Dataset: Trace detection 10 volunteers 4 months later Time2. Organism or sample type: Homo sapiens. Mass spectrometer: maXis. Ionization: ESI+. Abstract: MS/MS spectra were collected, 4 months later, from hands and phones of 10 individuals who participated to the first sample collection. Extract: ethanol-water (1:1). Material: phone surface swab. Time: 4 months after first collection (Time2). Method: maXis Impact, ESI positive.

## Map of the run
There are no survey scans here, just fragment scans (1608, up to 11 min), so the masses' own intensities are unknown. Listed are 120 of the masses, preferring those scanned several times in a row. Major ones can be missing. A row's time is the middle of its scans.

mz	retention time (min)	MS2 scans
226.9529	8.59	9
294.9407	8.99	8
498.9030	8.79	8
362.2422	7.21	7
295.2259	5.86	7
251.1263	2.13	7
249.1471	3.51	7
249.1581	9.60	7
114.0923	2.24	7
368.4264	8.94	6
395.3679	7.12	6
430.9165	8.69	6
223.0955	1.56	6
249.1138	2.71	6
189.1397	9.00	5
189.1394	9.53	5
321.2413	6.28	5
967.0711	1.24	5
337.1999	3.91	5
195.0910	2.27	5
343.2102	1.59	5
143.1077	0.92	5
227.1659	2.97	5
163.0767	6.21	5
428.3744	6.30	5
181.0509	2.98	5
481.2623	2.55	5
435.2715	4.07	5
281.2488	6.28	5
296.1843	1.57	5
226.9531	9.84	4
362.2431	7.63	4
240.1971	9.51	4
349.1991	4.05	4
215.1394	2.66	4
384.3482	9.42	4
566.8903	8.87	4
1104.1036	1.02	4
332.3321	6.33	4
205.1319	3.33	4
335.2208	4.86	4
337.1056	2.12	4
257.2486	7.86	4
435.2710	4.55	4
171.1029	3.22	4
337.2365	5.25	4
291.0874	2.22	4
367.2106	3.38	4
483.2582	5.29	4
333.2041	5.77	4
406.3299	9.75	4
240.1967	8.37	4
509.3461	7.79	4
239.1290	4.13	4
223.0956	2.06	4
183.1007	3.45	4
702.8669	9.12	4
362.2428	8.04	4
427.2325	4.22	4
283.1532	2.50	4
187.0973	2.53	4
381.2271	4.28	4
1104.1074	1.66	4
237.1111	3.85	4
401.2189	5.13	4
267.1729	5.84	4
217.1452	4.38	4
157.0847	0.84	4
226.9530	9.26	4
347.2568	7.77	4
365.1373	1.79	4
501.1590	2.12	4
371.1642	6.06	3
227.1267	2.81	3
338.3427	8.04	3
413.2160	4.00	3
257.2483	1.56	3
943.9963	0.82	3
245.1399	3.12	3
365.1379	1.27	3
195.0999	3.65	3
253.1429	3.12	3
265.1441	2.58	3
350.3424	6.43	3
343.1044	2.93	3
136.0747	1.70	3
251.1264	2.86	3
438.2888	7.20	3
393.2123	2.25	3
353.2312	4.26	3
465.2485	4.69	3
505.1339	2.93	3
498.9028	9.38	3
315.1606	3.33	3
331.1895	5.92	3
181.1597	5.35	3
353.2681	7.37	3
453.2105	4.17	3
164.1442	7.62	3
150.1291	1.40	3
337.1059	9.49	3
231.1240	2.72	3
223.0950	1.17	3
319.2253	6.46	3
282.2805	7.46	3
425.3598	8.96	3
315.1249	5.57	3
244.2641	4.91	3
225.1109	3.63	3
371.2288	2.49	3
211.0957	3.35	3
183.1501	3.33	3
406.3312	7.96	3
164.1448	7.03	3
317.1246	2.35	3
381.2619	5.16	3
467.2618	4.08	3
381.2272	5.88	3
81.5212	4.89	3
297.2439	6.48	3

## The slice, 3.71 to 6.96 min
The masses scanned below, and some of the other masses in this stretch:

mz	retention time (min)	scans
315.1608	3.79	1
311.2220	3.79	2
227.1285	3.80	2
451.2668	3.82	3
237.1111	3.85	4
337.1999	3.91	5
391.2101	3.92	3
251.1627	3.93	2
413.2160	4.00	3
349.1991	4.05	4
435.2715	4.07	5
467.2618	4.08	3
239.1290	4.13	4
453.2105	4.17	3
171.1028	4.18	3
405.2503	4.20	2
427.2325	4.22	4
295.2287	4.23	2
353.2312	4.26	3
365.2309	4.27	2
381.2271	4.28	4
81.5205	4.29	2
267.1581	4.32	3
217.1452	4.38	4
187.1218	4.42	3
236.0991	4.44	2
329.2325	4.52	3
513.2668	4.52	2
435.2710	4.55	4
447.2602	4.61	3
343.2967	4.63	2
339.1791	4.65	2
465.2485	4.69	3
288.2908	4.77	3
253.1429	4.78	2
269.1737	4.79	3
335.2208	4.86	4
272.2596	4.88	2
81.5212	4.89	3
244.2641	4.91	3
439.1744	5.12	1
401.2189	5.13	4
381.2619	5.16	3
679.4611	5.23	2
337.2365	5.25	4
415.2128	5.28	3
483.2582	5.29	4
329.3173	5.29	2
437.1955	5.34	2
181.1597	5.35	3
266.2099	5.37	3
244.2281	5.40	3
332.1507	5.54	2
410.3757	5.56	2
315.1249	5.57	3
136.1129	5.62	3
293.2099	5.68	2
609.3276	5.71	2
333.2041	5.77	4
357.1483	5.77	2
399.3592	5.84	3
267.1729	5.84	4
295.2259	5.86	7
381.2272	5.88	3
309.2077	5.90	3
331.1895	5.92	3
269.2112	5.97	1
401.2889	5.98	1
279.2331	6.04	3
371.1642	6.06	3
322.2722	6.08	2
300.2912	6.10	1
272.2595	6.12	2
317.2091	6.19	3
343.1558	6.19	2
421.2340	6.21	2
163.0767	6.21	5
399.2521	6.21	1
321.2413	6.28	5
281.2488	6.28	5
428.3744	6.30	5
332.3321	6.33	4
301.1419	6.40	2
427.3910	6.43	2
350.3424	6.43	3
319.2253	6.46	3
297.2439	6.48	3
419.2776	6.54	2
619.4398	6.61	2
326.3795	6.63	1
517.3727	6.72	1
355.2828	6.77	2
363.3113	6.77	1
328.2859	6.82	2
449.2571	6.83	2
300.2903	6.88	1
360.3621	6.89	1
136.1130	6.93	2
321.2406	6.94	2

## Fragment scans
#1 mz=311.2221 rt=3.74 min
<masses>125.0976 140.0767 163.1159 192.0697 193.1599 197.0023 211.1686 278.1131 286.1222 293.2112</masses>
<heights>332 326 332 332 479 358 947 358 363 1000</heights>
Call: Ion formula probably C18H31O4+. Much of the strong signal is not assigned to this ion.

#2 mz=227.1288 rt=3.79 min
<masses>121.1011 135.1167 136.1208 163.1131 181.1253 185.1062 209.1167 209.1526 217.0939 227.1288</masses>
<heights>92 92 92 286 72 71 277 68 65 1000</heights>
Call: Ion formula probably C12H19O4+.

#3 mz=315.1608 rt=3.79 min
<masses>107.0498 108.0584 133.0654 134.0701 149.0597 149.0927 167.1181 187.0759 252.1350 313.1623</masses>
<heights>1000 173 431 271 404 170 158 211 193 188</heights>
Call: C19H23O4+; most likely C19H22O4 as [M+H]+. No structure assigned. Much of the strong signal is not assigned to this ion.

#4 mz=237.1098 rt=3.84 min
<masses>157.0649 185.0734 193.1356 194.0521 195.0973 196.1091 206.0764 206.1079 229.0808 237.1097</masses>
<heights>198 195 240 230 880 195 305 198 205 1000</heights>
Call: Ion formula probably C11H18NaO4+. This ion alone may not settle the call.

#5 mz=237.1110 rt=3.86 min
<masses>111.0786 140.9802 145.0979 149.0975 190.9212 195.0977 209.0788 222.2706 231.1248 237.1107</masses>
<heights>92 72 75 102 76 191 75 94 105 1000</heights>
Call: Ion formula probably C11H18NaO4+. This ion alone may not settle the call.

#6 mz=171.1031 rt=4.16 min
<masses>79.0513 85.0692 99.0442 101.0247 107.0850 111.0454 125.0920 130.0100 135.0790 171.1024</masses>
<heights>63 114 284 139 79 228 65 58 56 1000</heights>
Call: C9H15O3+; most likely C9H14O3 as [M+H]+. No structure assigned. Confidence 0.88.
Fragment ions:
- 99.0442: C5H7O2+ loss of C4H8O
- 101.0247: C4H5O3+ loss of C5H10
- 107.0850: C8H11+ loss of CH2O2 + H2O
- 111.0454: C6H7O2+ loss of C3H8O
- 135.0790: C9H11O+ loss of 2 H2O
- 171.1024: C9H15O3+ (precursor)

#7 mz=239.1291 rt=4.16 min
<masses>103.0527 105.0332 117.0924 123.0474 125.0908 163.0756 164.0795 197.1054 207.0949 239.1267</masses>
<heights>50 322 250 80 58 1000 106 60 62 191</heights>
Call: Ion formula probably C13H19O4+. This scan alone may not settle the call. Confidence 0.70.
Fragment ions:
- 103.0527: C8H7+
- 105.0332: C7H5O+
- 117.0924: C6H13O2+
- 163.0756: C10H11O2+ loss of C3H8O2
- 239.1267: C13H19O4+ (precursor)
Candidates for C13H18O4 [M+H]+, with the chance of each:
- 1-(2-hydroxypropoxy)propan-2-yl benzoate, CC(O)COCC(C)OC(=O)c1ccccc1 (0.12)
- 1-(1-hydroxypropan-2-yloxy)propan-2-yl benzoate, CC(CO)OCC(C)OC(=O)c1ccccc1 (0.06)
- 2-(2-hydroxypropoxy)propyl benzoate, CC(O)COC(C)COC(=O)c1ccccc1 (0.05)
- 3-(3-hydroxypropoxy)propyl benzoate, O=C(OCCCOCCCO)c1ccccc1 (0.04)
- 2-(1-hydroxypropan-2-yloxy)propyl benzoate, CC(CO)OC(C)COC(=O)c1ccccc1 (0.03)
- not listed (0.70)

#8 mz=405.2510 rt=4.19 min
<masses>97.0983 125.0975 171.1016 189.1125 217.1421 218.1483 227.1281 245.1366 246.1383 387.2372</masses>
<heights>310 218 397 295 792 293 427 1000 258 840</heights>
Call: Ion formula probably C20H37O8+.
Fragment ions:
- 125.0975: C8H13O+
- 171.1016: C9H15O3+
- 189.1125: C9H17O4+
- 217.1421: C11H21O4+
- 227.1281: C12H19O4+
- 245.1366: C12H21O5+
- 387.2372: C20H35O7+ loss of H2O

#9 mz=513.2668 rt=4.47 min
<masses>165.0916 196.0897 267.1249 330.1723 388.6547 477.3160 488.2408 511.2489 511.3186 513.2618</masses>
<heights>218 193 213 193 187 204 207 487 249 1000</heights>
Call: Ion formula probably C24H42NaO10+. This ion alone may not settle the call.

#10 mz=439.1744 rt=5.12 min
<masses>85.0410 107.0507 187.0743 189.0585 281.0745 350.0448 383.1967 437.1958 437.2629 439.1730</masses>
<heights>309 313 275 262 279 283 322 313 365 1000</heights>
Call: Ion formula probably C20H32KO8+. This ion alone may not settle the call.

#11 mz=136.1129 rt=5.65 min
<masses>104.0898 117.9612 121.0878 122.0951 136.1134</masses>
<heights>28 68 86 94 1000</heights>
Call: Ion formula probably C9H14N+. Confidence 0.89.
Fragment ions:
- 122.0951: C8H12N+ loss of CH2
- 136.1134: C9H14N+ (precursor)

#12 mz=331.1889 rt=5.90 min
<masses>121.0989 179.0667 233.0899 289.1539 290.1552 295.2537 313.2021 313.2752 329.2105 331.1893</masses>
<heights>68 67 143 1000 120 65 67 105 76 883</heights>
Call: Ion formula probably C18H28NaO4+. This ion alone may not settle the call. Much of the strong signal is not assigned to this ion.

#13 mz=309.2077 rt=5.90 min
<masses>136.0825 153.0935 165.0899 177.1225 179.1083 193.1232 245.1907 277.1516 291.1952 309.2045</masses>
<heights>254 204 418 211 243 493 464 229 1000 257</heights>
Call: Ion formula probably C18H29O4+.

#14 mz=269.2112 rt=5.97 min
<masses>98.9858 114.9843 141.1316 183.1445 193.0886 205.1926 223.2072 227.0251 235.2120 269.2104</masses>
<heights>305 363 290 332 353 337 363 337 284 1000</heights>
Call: Ion formula probably C16H29O3+. Much of the strong signal is not assigned to this ion.

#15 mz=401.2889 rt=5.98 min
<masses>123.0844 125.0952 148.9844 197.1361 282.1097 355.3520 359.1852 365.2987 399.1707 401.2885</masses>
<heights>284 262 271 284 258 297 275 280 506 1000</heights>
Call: Ion formula probably C22H41O6+. This scan alone may not settle the call. Much of the strong signal is not assigned to this ion.

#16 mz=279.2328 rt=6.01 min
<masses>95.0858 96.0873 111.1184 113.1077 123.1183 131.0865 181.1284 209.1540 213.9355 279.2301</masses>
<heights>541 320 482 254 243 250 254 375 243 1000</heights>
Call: A weak lead: FA 18:3, C18H30O2, [M+H]+. Much of the strong signal is not assigned to this ion.

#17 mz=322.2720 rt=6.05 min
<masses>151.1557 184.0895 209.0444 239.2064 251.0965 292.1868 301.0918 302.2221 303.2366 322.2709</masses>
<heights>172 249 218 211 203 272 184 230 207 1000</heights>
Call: Composition C18H37NNaO2+; not identified further. This ion alone may not settle the call. Much of the strong signal is not assigned to this ion.

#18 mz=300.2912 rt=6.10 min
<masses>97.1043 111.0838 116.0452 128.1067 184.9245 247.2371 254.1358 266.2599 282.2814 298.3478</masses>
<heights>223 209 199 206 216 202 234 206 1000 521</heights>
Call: Ion formula probably C18H38NO2+. Much of the strong signal is not assigned to this ion.

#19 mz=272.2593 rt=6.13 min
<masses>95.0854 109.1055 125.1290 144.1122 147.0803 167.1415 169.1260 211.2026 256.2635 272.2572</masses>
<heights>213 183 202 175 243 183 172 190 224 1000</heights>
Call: Ion formula probably C16H34NO2+.

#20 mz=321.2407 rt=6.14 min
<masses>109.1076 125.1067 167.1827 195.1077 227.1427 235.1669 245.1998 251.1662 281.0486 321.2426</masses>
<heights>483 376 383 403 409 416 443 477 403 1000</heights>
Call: Ion formula probably C18H34NaO3+. This ion alone may not settle the call. Much of the strong signal is not assigned to this ion.

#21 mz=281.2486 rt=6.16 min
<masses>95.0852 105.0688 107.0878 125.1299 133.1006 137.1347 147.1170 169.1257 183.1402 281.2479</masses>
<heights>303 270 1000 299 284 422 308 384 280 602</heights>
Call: Ion formula probably C18H33O2+. This scan alone may not settle the call. Much of the strong signal is not assigned to this ion.

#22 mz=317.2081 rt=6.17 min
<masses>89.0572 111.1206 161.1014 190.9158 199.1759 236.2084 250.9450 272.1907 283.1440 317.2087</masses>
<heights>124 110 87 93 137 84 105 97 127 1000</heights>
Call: Ion formula probably C18H30NaO3+. This ion alone may not settle the call.

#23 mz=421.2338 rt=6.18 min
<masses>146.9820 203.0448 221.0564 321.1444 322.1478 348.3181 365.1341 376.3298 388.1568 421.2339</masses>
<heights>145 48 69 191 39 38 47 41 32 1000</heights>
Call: [M+Na]+ of C18H39O7P; best candidate, uncertain: Tri(butoxyethyl)phosphate, CCCCOCCOP(=O)(OCCOCCCC)OCCOCCCC.

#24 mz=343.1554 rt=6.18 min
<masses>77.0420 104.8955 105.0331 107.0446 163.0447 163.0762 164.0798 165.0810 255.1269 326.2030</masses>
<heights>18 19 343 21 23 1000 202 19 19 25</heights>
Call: [M+H]+ of C20H22O5; a weak lead is Di(propylene glycol) dibenzoate, CC(COCC(C)OC(=O)c1ccccc1)OC(=O)c1ccccc1 or something close to it. This scan alone may not settle the call. Confidence 0.53.
Fragment ions:
- 105.0331: C7H5O+
- 163.0762: C10H11O2+
Candidates for C20H22O5 [M+H]+, with the chance of each:
- Di(propylene glycol) dibenzoate, CC(COCC(C)OC(=O)c1ccccc1)OC(=O)c1ccccc1 (0.33)
- 2-(2-benzoyloxypropoxy)propyl benzoate, CC(COC(=O)c1ccccc1)OCC(C)OC(=O)c1ccccc1 (0.06)
- 3-(3-benzoyloxypropoxy)propyl benzoate, O=C(OCCCOCCCOC(=O)c1ccccc1)c1ccccc1 (0.05)
- not listed (0.56)

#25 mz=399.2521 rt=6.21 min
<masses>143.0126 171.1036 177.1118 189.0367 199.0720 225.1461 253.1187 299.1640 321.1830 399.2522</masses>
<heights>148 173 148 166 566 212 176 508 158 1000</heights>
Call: Elutes with scan 23, and the two masses fit one molecule, C18H39O7P, as [M+Na]+ there and [M+H]+ here. [M+H]+ of C18H39O7P; best candidate, uncertain: Tri(butoxyethyl)phosphate, CCCCOCCOP(=O)(OCCOCCCC)OCCOCCCC.

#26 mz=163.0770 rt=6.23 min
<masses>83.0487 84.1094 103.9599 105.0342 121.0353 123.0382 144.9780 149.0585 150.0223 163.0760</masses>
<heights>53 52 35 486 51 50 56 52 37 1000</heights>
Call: Ion formula probably C10H11O2+. Confidence 0.58.
Fragment ions:
- 83.0487: C5H7O+ loss of C5H4O
- 105.0342: C7H5O+ loss of C3H6O
- 149.0585: C9H9O2+ loss of CH2
- 163.0760: C10H11O2+ (precursor)
Candidates for C10H10O2 [M+H]+, with the chance of each:
- Benzoylacetone, CC(=O)CC(=O)c1ccccc1 (0.25)
- Allyl benzoate, C=CCOC(=O)c1ccccc1 (0.04)
- not listed (0.71)

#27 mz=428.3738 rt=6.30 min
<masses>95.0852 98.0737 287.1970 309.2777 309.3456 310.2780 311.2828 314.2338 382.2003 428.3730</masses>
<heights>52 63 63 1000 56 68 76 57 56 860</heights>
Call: Ion formula probably C25H50NO4+. Confidence 0.59.
Fragment ions:
- 95.0852: C7H11+
- 309.2777: C20H37O2+
- 314.2338: C17H32NO4+
- 428.3730: C25H50NO4+ (precursor)

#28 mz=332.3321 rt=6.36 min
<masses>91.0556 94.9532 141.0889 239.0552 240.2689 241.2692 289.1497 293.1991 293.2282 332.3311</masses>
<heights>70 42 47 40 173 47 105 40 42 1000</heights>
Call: [M]+ of C23H42N; a weak lead is Benzyl-dimethyl-tetradecylammonium, CCCCCCCCCCCCCC[N+](C)(C)Cc1ccccc1 or something close to it.

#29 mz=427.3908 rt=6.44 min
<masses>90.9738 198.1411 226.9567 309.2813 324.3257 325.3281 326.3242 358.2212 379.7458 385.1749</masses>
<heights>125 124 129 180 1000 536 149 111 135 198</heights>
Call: Ion formula probably C25H51N2O3+. Much of the strong signal is not assigned to this ion.

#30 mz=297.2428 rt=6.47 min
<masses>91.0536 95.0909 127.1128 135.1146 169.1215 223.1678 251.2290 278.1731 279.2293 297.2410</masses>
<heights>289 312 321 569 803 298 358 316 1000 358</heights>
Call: Ion formula probably C18H33O3+. Much of the strong signal is not assigned to this ion.

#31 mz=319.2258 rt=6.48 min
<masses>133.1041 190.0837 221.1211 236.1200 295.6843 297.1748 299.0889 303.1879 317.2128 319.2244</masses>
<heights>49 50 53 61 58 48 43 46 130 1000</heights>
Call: Ion formula probably C18H32NaO3+. This ion alone may not settle the call.

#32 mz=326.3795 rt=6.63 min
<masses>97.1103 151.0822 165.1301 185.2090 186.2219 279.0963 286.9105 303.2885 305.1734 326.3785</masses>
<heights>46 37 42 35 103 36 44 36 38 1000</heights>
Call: Ion formula probably C22H48N+.

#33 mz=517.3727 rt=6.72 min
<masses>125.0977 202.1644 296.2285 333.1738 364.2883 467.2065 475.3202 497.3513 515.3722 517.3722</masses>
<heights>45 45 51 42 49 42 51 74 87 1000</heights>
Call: Ion formula probably C26H54NaO8+. This ion alone may not settle the call.

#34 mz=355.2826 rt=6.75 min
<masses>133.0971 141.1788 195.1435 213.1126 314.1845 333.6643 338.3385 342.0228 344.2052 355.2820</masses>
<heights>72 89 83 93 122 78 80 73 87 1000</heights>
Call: Ion formula probably C21H39O4+. This scan alone may not settle the call.

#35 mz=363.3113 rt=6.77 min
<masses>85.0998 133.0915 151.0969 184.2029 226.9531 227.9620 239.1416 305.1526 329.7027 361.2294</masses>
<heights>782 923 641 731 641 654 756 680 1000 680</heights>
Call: Composition C20H43O5+; not identified further. This scan alone may not settle the call.

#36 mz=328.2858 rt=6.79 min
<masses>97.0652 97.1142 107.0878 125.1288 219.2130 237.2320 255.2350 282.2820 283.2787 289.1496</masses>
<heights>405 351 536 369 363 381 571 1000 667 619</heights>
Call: Ion formula probably C19H38NO3+. Much of the strong signal is not assigned to this ion.

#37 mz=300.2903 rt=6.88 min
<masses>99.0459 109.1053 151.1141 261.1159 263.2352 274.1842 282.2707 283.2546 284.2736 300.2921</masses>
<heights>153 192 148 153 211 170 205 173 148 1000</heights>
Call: Ion formula probably C18H38NO2+. Much of the strong signal is not assigned to this ion.

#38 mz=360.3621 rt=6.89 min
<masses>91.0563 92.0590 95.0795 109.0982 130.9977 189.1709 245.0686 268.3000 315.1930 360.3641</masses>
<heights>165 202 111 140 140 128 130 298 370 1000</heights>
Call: Ion formula probably C25H46N+.

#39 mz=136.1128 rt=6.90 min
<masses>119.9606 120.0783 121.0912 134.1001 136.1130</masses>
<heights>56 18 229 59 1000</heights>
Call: Ion formula probably C9H14N+. This scan alone may not settle the call.

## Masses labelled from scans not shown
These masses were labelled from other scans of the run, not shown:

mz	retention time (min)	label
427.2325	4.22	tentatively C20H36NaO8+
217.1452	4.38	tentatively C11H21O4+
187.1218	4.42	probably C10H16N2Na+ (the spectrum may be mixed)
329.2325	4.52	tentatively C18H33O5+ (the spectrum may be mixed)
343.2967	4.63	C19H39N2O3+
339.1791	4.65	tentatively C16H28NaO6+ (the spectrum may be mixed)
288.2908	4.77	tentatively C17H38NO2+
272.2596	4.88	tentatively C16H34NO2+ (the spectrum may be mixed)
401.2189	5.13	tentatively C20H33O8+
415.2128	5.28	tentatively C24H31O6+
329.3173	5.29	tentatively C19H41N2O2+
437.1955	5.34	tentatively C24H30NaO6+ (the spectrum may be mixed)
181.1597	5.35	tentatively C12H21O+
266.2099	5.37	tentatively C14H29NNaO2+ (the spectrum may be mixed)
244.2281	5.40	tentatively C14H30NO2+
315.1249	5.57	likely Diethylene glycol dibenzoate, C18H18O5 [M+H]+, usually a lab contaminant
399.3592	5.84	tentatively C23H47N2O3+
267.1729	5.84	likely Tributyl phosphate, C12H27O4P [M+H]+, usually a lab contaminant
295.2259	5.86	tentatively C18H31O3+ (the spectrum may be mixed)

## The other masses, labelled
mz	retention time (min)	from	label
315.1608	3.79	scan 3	probably C19H22O4 [M+H]+ (the spectrum may be mixed)
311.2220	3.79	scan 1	tentatively C18H31O4+ (the spectrum may be mixed)
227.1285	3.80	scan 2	tentatively C12H19O4+
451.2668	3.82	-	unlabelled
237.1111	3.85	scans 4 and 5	tentatively C11H18NaO4+
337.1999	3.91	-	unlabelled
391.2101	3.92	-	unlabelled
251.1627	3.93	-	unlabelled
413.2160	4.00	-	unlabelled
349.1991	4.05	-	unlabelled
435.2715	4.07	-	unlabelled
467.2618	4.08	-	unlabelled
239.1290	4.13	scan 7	tentatively C13H19O4+
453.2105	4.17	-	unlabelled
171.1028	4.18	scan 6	probably C9H14O3 [M+H]+
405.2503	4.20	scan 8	tentatively C20H37O8+
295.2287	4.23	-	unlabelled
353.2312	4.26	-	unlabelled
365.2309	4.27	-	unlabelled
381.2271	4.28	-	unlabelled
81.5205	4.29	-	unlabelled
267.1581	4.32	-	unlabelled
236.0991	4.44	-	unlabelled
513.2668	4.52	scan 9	tentatively C24H42NaO10+
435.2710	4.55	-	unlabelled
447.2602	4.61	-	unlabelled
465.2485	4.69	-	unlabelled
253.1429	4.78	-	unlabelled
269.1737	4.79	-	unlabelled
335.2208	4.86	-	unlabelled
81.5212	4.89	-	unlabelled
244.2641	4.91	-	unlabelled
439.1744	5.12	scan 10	tentatively C20H32KO8+
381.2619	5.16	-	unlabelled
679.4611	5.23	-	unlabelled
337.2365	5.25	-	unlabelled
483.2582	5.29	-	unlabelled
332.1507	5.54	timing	probably [M+NH4]+ of the molecule that gives 315.1249 (likely Diethylene glycol dibenzoate), usually a lab contaminant
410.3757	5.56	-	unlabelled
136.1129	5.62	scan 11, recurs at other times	tentatively C9H14N+ (perhaps background, or a peak's tail)
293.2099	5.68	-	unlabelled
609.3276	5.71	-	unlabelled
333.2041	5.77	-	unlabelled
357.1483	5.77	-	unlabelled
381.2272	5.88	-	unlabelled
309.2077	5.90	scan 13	tentatively C18H29O4+
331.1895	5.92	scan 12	tentatively C18H28NaO4+ (the spectrum may be mixed)
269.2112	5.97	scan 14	tentatively C16H29O3+ (the spectrum may be mixed)
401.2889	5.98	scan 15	tentatively C22H41O6+ (the spectrum may be mixed)
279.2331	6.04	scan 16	tentatively FA 18:3, C18H30O2 [M+H]+ (the spectrum may be mixed)
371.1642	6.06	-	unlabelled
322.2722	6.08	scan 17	probably C18H37NNaO2+ (the spectrum may be mixed)
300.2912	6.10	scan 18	tentatively C18H38NO2+ (the spectrum may be mixed)
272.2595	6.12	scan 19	tentatively C16H34NO2+
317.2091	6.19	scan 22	tentatively C18H30NaO3+
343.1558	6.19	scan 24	tentatively Di(propylene glycol) dibenzoate or an isomer, C20H22O5 [M+H]+, usually a lab contaminant
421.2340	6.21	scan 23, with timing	probably [M+Na]+ of the molecule that gives 399.2521 (tentatively Tri(butoxyethyl)phosphate), usually a lab contaminant
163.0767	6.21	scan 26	tentatively C10H11O2+
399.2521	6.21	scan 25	tentatively Tri(butoxyethyl)phosphate, C18H39O7P [M+H]+, usually a lab contaminant
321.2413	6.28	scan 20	tentatively C18H34NaO3+ (the spectrum may be mixed)
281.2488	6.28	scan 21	tentatively C18H33O2+ (the spectrum may be mixed)
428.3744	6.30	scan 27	tentatively C25H50NO4+
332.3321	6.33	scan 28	tentatively Benzyl-dimethyl-tetradecylammonium or an isomer, C23H42N [M]+, usually a lab contaminant
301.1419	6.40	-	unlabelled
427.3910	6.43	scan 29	tentatively C25H51N2O3+ (the spectrum may be mixed)
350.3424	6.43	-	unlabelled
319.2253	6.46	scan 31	tentatively C18H32NaO3+
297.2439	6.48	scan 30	tentatively C18H33O3+ (the spectrum may be mixed)
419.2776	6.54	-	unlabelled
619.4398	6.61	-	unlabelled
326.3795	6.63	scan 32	tentatively C22H48N+
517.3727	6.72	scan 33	tentatively C26H54NaO8+
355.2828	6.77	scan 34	tentatively C21H39O4+
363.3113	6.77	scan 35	probably C20H43O5+
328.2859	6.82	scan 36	tentatively C19H38NO3+ (the spectrum may be mixed)
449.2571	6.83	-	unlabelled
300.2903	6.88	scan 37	tentatively C18H38NO2+ (the spectrum may be mixed)
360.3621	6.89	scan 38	tentatively C25H46N+
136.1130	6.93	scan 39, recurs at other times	tentatively C9H14N+ (perhaps background, or a peak's tail)
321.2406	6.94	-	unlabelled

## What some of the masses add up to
- At 5.57 min, 2 masses probably come from one molecule, likely Diethylene glycol dibenzoate (C18H18O5), usually a lab contaminant: 315.1249 [M+H]+ and 332.1507 [M+NH4]+.
- At 6.21 min, 2 masses probably come from one molecule, tentatively Tri(butoxyethyl)phosphate (C18H39O7P), usually a lab contaminant: 399.2521 [M+H]+ and 421.2340 [M+Na]+.